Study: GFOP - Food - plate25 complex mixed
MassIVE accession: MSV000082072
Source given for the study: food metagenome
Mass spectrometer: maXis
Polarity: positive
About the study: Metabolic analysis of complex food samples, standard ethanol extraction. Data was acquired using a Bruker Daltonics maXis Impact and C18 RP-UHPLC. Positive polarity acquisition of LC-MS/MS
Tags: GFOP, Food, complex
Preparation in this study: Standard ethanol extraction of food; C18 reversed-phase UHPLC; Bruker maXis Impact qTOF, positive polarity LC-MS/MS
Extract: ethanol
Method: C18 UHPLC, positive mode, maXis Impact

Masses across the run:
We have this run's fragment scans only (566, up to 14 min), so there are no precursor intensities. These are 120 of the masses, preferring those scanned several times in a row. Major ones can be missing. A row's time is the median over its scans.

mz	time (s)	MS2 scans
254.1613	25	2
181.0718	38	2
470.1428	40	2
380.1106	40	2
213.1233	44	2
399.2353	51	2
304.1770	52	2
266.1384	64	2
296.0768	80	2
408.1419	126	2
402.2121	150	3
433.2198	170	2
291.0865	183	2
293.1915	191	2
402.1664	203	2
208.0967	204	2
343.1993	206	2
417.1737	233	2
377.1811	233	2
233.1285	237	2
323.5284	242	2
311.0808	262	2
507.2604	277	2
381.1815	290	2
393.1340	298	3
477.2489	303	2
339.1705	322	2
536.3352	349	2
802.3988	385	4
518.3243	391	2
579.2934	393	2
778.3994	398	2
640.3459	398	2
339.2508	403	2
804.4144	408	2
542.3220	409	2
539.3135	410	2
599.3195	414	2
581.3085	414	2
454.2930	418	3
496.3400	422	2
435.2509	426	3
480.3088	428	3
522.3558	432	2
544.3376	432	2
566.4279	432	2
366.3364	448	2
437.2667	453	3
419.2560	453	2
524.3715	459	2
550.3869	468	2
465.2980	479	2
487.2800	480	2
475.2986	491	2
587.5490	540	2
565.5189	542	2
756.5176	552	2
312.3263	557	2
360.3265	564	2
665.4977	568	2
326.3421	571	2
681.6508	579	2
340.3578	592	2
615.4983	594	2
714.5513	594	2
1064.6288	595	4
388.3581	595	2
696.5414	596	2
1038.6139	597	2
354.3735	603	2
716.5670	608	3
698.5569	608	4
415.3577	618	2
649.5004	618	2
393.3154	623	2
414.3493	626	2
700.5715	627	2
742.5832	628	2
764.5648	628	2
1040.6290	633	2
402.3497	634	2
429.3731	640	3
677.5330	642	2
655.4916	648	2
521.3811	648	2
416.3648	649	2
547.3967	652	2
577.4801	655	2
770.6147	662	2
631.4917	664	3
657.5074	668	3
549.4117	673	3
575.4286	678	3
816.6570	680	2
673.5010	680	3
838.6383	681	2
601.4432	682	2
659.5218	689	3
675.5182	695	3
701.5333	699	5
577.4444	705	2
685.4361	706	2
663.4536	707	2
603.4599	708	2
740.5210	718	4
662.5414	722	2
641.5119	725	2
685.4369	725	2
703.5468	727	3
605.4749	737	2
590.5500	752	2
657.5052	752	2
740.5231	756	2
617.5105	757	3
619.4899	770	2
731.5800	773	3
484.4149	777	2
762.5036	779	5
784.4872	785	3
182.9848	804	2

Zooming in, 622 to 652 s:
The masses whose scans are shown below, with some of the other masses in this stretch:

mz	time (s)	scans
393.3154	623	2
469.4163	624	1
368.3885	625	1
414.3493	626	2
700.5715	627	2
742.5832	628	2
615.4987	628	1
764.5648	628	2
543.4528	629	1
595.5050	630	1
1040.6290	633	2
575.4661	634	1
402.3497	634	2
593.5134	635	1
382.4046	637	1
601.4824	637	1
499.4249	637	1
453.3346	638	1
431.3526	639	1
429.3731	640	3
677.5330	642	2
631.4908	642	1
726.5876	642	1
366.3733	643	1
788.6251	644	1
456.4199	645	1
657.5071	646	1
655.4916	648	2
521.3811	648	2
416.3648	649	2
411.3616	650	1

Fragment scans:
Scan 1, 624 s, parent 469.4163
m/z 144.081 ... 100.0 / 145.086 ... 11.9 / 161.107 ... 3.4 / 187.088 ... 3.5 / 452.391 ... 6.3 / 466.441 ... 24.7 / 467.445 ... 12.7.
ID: C31H53N2O+; most likely C31H52N2O as [M+H]+. No structure assigned. (p = 0.96). Likely class: Indoles and derivatives.
Peak assignments: m/z 144.081 C10H10N+
Structure candidates for C31H52N2O [M+H]+, most likely first: N-[2-(1H-indol-3-yl)ethyl]henicosanamide, CCCCCCCCCCCCCCCCCCCCC(=O)NCCc1c[nH]c2ccccc12 (in silico) (0.08); none of these (0.92)

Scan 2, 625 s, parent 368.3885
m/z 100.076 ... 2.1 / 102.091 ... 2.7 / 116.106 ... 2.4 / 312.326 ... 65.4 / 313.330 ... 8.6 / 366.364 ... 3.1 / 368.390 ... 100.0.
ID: C24H50NO+; most likely C24H49NO as [M+H]+. No structure assigned. (p = 0.96).
Peak assignments: m/z 368.390 C24H50NO+ precursor; m/z 312.326 C20H42NO+; m/z 102.091 C5H12NO+
Structure candidates for C24H49NO [M+H]+, most likely first: N,N-dibutylhexadecanamide, CCCCCCCCCCCCCCCC(=O)N(CCCC)CCCC (0.43); CCCCCCCCCCCCCCCC(=O)N(CC(C)C)CC(C)C (in silico) (0.09); none of these (0.48)

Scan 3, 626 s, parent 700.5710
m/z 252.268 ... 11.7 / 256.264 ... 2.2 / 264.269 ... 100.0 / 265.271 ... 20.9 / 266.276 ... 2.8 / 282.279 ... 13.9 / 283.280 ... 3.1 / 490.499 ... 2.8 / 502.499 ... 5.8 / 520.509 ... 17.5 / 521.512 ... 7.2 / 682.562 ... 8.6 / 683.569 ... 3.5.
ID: HexCer 18:1;O2/16:0, C40H77NO8, [M+H]+; hexosylceramide by its class-specific fragments. Double-bond positions are not determined.
Peak assignments: m/z 682.562 C40H76NO7+; m/z 520.509 C34H66NO2+; m/z 502.499 C34H64NO+; m/z 282.279 C18H36NO+; m/z 264.269 C18H34N+; m/z 252.268 C17H34N+

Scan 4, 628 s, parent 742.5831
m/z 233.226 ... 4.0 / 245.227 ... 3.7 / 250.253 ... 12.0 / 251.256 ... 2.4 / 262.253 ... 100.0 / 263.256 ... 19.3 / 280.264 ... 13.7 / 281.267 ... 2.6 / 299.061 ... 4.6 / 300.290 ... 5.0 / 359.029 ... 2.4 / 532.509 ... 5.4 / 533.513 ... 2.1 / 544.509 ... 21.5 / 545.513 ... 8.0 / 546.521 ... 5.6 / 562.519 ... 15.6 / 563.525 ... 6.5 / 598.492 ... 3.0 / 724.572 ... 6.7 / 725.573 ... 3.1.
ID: C42H80NO9+; most likely C42H79NO9 as [M+H]+. No structure assigned. (p = 1.00). Likely class: Sphingolipids.
Peak assignments: m/z 724.572 C42H78NO8+; m/z 562.519 C36H68NO3+; m/z 544.509 C36H66NO2+; m/z 532.509 C35H66NO2+; m/z 300.290 C18H38NO2+; m/z 280.264 C18H34NO+; m/z 262.253 C18H32N+; m/z 250.253 C17H32N+

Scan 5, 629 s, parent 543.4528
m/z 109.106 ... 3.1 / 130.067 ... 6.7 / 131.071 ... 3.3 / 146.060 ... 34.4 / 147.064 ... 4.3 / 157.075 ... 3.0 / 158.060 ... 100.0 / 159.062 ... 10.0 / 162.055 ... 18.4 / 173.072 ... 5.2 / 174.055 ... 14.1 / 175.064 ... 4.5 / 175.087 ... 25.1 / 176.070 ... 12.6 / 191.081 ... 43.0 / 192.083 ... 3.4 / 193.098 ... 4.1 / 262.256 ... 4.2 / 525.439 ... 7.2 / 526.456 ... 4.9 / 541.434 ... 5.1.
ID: C34H59N2O3+; most likely C34H58N2O3 as [M+H]+. No structure assigned. (p = 0.94).
Peak assignments: m/z 525.439 C34H57N2O2+; m/z 191.081 C10H11N2O2+; m/z 176.070 C10H10NO2+; m/z 175.087 C10H11N2O+; m/z 174.055 C10H8NO2+; m/z 173.072 C10H9N2O+; m/z 162.055 C9H8NO2+; m/z 158.060 C10H8NO+; m/z 146.060 C9H8NO+
Structure candidates for C34H58N2O3 [M+H]+, most likely first: n-lignoceroyl-4,5-dihydroxytryptamine, CCCCCCCCCCCCCCCCCCCCCCCC(=O)NCCc1c[nH]c2ccc(O)c(O)c12 (0.15); CCCCCCCCCCCCCCCCCCCCCCCC(=O)NCCC1(O)C(=O)Nc2ccccc21 (in silico) (0.05); none of these (0.80)

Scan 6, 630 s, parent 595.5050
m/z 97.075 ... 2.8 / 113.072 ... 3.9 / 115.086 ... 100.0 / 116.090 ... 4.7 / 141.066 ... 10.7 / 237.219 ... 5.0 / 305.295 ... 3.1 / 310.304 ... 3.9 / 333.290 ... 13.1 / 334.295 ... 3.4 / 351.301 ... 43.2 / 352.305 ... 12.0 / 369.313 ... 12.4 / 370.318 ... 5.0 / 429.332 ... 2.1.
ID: C35H67N2O5+; most likely C35H66N2O5 as [M+H]+. No structure assigned. (p = 0.83). Likely class: Carboxylic acids and derivatives.
Peak assignments: m/z 351.301 C21H39N2O2+; m/z 333.290 C21H37N2O+; m/z 141.066 C6H9N2O2+; m/z 115.086 C5H11N2O+
Structure candidates for C35H66N2O5 [M+H]+, most likely first: CCCCC=CCCCCCCCC(=O)OC(CCCCCCCC)CCCCCCC(=O)NC(CCCN)C(=O)O (0.27); CCCCCCCCCCCCCC(CC(=O)NC1CCCNC1=O)OC(=O)CC(O)CCCCCCCCCCC (in silico) (0.05); CCCCC=CCCCCCCCC(=O)OC(CCCCCCCCCCCCC)CC(=O)NC(CCCN)C(=O)O (in silico) (0.04); none of these (0.64)

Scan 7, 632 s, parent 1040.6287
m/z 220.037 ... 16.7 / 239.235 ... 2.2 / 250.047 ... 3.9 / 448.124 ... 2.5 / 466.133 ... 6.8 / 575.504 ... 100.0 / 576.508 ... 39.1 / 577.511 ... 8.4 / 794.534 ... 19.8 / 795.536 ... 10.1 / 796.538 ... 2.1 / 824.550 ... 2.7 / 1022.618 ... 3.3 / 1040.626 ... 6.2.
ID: C51H95NO18P+; most likely C51H94NO18P as [M+H]+. No structure assigned. (p = 0.82).
Peak assignments: m/z 1040.626 C51H95NO18P+ precursor; m/z 795.536 C41H80O12P+; m/z 575.504 C37H67O4+; m/z 220.037 C7H11NO5P+

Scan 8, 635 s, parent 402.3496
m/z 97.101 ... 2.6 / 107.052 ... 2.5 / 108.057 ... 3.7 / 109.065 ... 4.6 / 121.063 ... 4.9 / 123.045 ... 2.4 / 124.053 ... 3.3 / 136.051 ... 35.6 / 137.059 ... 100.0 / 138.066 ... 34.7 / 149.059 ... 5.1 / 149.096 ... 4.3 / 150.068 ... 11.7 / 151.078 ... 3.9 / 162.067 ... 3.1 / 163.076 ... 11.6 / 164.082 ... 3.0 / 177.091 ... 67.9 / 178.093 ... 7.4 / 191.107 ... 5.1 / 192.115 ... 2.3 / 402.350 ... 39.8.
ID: Fragments with one fitting formula: 138.066 C6H8N3O+. Formula candidates: C23H49NO2P+ 0.08.

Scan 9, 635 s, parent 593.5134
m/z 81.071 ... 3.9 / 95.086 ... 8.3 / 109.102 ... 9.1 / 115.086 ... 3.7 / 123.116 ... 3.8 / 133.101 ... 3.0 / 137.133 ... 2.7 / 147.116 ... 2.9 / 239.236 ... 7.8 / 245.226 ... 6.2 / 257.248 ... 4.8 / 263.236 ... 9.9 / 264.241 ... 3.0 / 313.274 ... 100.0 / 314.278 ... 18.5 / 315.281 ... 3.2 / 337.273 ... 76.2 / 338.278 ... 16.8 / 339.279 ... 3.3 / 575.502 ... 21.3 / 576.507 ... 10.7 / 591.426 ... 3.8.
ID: Tentative composition C37H69O5+.
Peak assignments: m/z 575.502 C37H67O4+; m/z 337.273 C21H37O3+; m/z 313.274 C19H37O3+; m/z 263.236 C18H31O+; m/z 257.248 C16H33O2+; m/z 245.226 C18H29+; m/z 239.236 C16H31O+; m/z 109.102 C8H13+; m/z 95.086 C7H11+

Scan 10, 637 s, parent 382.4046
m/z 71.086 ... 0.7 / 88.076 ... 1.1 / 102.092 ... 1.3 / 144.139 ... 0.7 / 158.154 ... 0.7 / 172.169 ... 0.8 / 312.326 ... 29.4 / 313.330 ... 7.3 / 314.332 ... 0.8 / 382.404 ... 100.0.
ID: Likely amylamine-C20:0, CCCCCCCCCCCCCCCCCCCC(=O)NCCCCC or a close isomer (C25H51NO, [M+H]+). (p = 0.83).
Peak assignments: m/z 382.404 C25H52NO+ precursor; m/z 312.326 C20H42NO+; m/z 102.092 C5H12NO+
Structure candidates for C25H51NO [M+H]+, most likely first: amylamine-C20:0, CCCCCCCCCCCCCCCCCCCC(=O)NCCCCC (0.23); CCCCCCCCCCCCCCCCCCCC(=O)NCC(C)CC (in silico) (0.05); CCCCCCCCCCCCCCCCCCCC(=O)NCCC(C)C (in silico) (0.03); none of these (0.69)

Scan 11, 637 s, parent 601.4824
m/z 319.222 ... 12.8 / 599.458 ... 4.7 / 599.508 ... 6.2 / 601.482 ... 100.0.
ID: Tentative composition C38H65O5+.

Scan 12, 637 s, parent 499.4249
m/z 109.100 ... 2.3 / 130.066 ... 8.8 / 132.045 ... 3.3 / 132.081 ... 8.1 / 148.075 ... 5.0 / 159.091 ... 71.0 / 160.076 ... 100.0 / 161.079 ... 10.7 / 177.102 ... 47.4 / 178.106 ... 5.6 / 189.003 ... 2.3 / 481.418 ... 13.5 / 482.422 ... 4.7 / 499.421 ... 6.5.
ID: C32H54N2O2, seen as [M+H]+. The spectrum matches N-behenoyl-5-hydroxytryptamide, C(CCCCCCCCCCCCCCCCC)CCCC(=O)NCCc1c[nH]c2ccc(O)cc12 (MSI level 2). Chain, branch and double-bond positions are not determined. (Indoles and derivatives).
Peak assignments: m/z 499.421 C32H55N2O2+ precursor; m/z 177.102 C10H13N2O+; m/z 160.076 C10H10NO+; m/z 159.091 C10H11N2+; m/z 148.075 C9H10NO+; m/z 132.081 C9H10N+; m/z 132.045 C8H6NO+; m/z 109.100 C8H13+

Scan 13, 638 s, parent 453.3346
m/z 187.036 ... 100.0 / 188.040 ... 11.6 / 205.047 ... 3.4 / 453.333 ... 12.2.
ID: Tentative composition C28H46NaO3+. (p = 0.58).
Peak assignments: m/z 453.333 C28H46NaO3+ precursor; m/z 187.036 C9H8NaO3+
Structure candidates for C28H46O3 [M+Na]+, most likely first: Cc1c(O)cc2c(c1C=O)OC(C)(CCCC(C)CCCC(C)CCCC(C)C)CC2 (0.11); Cc1cc(O)c(C=O)c2c1OC(C)(CCCC(C)CCCC(C)CCCC(C)C)CC2 (0.10); CC(=O)c1c(O)ccc2c1OC(C)(CCCC(C)CCCC(C)CCCC(C)C)CC2 (0.06); CC(=O)c1cc2c(cc1O)OC(C)(CCCC(C)CCCC(C)CCCC(C)C)CC2 (0.04); none of these (0.69)

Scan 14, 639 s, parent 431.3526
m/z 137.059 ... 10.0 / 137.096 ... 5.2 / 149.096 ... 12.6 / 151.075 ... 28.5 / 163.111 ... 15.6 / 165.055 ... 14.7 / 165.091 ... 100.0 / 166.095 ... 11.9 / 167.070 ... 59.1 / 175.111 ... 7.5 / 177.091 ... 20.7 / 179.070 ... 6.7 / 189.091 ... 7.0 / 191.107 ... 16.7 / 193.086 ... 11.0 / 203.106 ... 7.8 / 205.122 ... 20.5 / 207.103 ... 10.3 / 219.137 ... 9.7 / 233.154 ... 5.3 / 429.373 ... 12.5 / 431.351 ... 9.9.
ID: Formula candidates: C28H47O3+ 0.87. Assuming C28H47O3+: assigned product ions: 233.154 C15H21O2+, 205.122 C13H17O2+, 203.106 C13H15O2+, 193.086 C11H13O3+, 191.107 C12H15O2+, 189.091 C12H13O2+, 179.070 C10H11O3+, 177.091 C11H13O2+, 175.111 C12H15O+, 167.070 C9H11O3+, 165.091 C10H13O2+, 165.055 C9H9O3+, 163.111 C11H15O+, 151.075 C9H11O2+, 149.096 C10H13O+, 137.096 C9H13O+, 137.059 C8H9O2+.

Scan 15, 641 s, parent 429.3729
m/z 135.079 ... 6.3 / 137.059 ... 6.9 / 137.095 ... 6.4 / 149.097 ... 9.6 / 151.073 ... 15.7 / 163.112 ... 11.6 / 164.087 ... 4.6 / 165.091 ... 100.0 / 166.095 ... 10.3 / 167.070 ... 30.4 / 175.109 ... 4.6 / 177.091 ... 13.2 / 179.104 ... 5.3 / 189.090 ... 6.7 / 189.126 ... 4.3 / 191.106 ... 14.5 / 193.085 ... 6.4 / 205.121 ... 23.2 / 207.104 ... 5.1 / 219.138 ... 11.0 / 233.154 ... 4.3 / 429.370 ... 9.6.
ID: Ion formula C29H49O2+; adduct and structure open. (p = 0.94). Likely class: Prenol lipids. This scan alone may not settle the call.
Peak assignments: m/z 429.370 C29H49O2+ precursor; m/z 233.154 C15H21O2+; m/z 219.138 C14H19O2+; m/z 191.106 C12H15O2+; m/z 189.126 C13H17O+; m/z 177.091 C11H13O2+; m/z 165.091 C10H13O2+; m/z 163.112 C11H15O+; m/z 137.059 C8H9O2+

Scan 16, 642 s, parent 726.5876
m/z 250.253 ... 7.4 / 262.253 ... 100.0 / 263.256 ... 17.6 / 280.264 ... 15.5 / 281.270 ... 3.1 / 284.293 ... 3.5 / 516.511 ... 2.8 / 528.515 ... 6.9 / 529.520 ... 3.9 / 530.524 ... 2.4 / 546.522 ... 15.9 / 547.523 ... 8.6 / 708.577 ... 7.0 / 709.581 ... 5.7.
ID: A weak lead: HexCer 36:2;O2, C42H79NO8, [M+H]+. (p = 0.64).
Peak assignments: m/z 708.577 C42H78NO7+; m/z 547.523 C40H67+; m/z 546.522 C36H68NO2+; m/z 528.515 C36H66NO+; m/z 280.264 C18H34NO+; m/z 262.253 C18H32N+; m/z 250.253 C17H32N+

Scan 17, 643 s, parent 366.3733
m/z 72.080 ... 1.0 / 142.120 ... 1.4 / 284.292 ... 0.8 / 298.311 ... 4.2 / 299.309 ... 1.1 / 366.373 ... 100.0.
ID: Precursor loses C5H8 to 298.311. Fragments with one fitting formula: 72.080 C4H10N+.

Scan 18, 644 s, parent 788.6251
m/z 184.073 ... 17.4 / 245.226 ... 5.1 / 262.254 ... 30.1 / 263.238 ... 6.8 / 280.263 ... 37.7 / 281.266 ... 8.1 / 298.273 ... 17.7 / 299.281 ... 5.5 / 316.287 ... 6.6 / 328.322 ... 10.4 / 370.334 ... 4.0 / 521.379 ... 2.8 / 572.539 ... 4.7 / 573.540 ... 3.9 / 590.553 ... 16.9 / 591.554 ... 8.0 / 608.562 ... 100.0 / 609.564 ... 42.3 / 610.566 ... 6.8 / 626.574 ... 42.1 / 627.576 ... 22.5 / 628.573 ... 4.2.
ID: A weak lead: HexCer 38:1;O4, C44H85NO10, [M+H]+. (p = 0.63).
Peak assignments: m/z 626.574 C38H76NO5+; m/z 608.562 C38H74NO4+; m/z 298.273 C18H36NO2+; m/z 280.263 C18H34NO+; m/z 245.226 C18H29+

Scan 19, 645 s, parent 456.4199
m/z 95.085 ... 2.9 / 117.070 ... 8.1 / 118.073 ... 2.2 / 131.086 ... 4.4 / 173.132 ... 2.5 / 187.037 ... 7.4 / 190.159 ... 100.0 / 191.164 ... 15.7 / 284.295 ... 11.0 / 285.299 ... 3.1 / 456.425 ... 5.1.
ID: Formula candidates: C31H54NO+ 0.87. If right, neutral C31H53NO, [M+H]+. Assuming C31H54NO+: peaks explained: 284.295 C18H38NO+, 190.159 C13H20N+, 131.086 C10H11+, 117.070 C9H9+.

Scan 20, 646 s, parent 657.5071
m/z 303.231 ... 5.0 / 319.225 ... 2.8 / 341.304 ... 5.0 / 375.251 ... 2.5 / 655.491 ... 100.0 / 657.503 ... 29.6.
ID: Ion formula C39H70NaO6+; adduct and structure open.

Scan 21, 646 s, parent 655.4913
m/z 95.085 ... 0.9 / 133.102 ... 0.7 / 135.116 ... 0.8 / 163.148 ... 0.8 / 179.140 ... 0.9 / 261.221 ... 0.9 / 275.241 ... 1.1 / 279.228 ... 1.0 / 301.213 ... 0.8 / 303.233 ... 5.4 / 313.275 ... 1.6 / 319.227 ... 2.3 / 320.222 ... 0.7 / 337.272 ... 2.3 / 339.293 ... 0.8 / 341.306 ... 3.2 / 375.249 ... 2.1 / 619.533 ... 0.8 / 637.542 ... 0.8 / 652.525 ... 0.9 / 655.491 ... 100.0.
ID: Tentative composition C39H68NaO6+.

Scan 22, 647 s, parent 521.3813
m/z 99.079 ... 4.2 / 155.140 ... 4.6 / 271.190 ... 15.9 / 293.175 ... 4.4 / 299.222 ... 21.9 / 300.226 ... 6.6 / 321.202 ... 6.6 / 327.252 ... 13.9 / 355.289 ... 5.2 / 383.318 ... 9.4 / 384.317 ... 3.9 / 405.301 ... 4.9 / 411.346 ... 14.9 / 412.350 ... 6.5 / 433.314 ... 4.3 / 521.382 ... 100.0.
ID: C29H54NaO6+; most likely C29H54O6 as [M+Na]+. No structure assigned. (p = 0.92). Likely class: Glycerolipids. This scan alone may not settle the call.
Peak assignments: m/z 521.382 C29H54NaO6+ precursor; m/z 411.346 C25H47O4+; m/z 327.252 C19H35O4+; m/z 299.222 C17H31O4+; m/z 271.190 C15H27O4+; m/z 99.079 C6H11O+

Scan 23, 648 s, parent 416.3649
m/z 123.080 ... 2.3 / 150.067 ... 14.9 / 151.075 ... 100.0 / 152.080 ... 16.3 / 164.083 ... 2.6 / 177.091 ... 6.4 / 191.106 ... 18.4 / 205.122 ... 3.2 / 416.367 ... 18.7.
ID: Formula candidates: C24H51NO2P+ 0.08.

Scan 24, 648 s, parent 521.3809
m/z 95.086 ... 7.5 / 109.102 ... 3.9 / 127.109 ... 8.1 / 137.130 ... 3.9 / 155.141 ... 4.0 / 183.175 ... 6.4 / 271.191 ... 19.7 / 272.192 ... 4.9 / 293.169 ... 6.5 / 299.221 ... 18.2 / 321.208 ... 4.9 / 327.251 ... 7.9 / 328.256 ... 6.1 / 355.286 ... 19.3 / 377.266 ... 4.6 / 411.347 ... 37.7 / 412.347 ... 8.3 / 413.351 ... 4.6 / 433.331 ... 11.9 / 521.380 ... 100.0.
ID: C29H54NaO6+; most likely C29H54O6 as [M+Na]+. No structure assigned. (p = 0.98). Likely class: Glycerolipids.
Peak assignments: m/z 521.380 C29H54NaO6+ precursor; m/z 433.331 C27H45O4+; m/z 411.347 C25H47O4+; m/z 377.266 C21H38NaO4+; m/z 299.221 C17H31O4+; m/z 271.191 C15H27O4+; m/z 183.175 C12H23O+; m/z 109.102 C8H13+; m/z 95.086 C7H11+

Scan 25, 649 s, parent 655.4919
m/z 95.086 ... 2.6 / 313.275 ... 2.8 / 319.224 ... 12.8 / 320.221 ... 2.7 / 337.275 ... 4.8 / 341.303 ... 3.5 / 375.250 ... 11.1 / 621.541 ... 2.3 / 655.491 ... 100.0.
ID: C39H68NaO6+; most likely C39H68O6 as [M+Na]+. No structure assigned. (p = 0.75).
Peak assignments: m/z 655.491 C39H68NaO6+ precursor; m/z 375.250 C21H36NaO4+; m/z 341.303 C21H41O3+; m/z 319.224 C18H32NaO3+; m/z 95.086 C7H11+

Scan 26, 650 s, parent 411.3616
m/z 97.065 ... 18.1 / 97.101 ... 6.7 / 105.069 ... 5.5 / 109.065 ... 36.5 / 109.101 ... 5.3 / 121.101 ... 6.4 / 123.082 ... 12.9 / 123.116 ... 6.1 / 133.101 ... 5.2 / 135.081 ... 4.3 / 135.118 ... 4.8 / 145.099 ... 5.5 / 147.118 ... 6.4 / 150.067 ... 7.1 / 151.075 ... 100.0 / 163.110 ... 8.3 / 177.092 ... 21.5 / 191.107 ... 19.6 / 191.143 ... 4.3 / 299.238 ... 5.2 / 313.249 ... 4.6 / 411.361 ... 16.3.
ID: Tentative composition C29H47O+. This ion alone may not settle the call. Some main peaks are unassigned, so the spectrum may be mixed.

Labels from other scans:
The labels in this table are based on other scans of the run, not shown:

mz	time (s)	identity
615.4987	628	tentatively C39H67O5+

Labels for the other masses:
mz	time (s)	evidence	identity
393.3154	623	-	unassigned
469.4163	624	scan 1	probably C31H52N2O [M+H]+
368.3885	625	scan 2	probably C24H49NO [M+H]+
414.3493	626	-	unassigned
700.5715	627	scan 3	HexCer 18:1;O2/16:0, C40H77NO8 [M+H]+
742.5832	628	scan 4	probably C42H79NO9 [M+H]+
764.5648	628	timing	probably [M+Na]+ of the molecule that gives 742.5832 (C42H79NO9)
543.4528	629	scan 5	probably C34H58N2O3 [M+H]+
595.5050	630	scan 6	probably C35H66N2O5 [M+H]+
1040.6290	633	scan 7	probably C51H94NO18P [M+H]+
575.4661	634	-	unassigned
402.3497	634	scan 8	unassigned
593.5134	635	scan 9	tentatively C37H69O5+
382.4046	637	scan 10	likely amylamine-C20:0 or an isomer, C25H51NO [M+H]+
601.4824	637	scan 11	tentatively C38H65O5+
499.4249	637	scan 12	putatively N-behenoyl-5-hydroxytryptamide or an isomer, C32H54N2O2 [M+H]+
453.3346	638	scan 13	tentatively C28H46NaO3+
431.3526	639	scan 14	unassigned
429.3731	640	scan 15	probably C29H49O2+
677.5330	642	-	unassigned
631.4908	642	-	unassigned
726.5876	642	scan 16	tentatively HexCer 36:2;O2, C42H79NO8 [M+H]+
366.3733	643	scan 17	unassigned
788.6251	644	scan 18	tentatively HexCer 38:1;O4, C44H85NO10 [M+H]+
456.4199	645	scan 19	unassigned
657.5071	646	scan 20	probably C39H70NaO6+
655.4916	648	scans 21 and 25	probably C39H68O6 [M+Na]+
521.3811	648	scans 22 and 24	probably C29H54O6 [M+Na]+
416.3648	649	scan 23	unassigned
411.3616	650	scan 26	tentatively C29H47O+ (the spectrum may be mixed)

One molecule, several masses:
- At 628 s, 2 masses probably come from one molecule, C42H79NO9: 742.5832 [M+H]+ and 764.5648 [M+Na]+.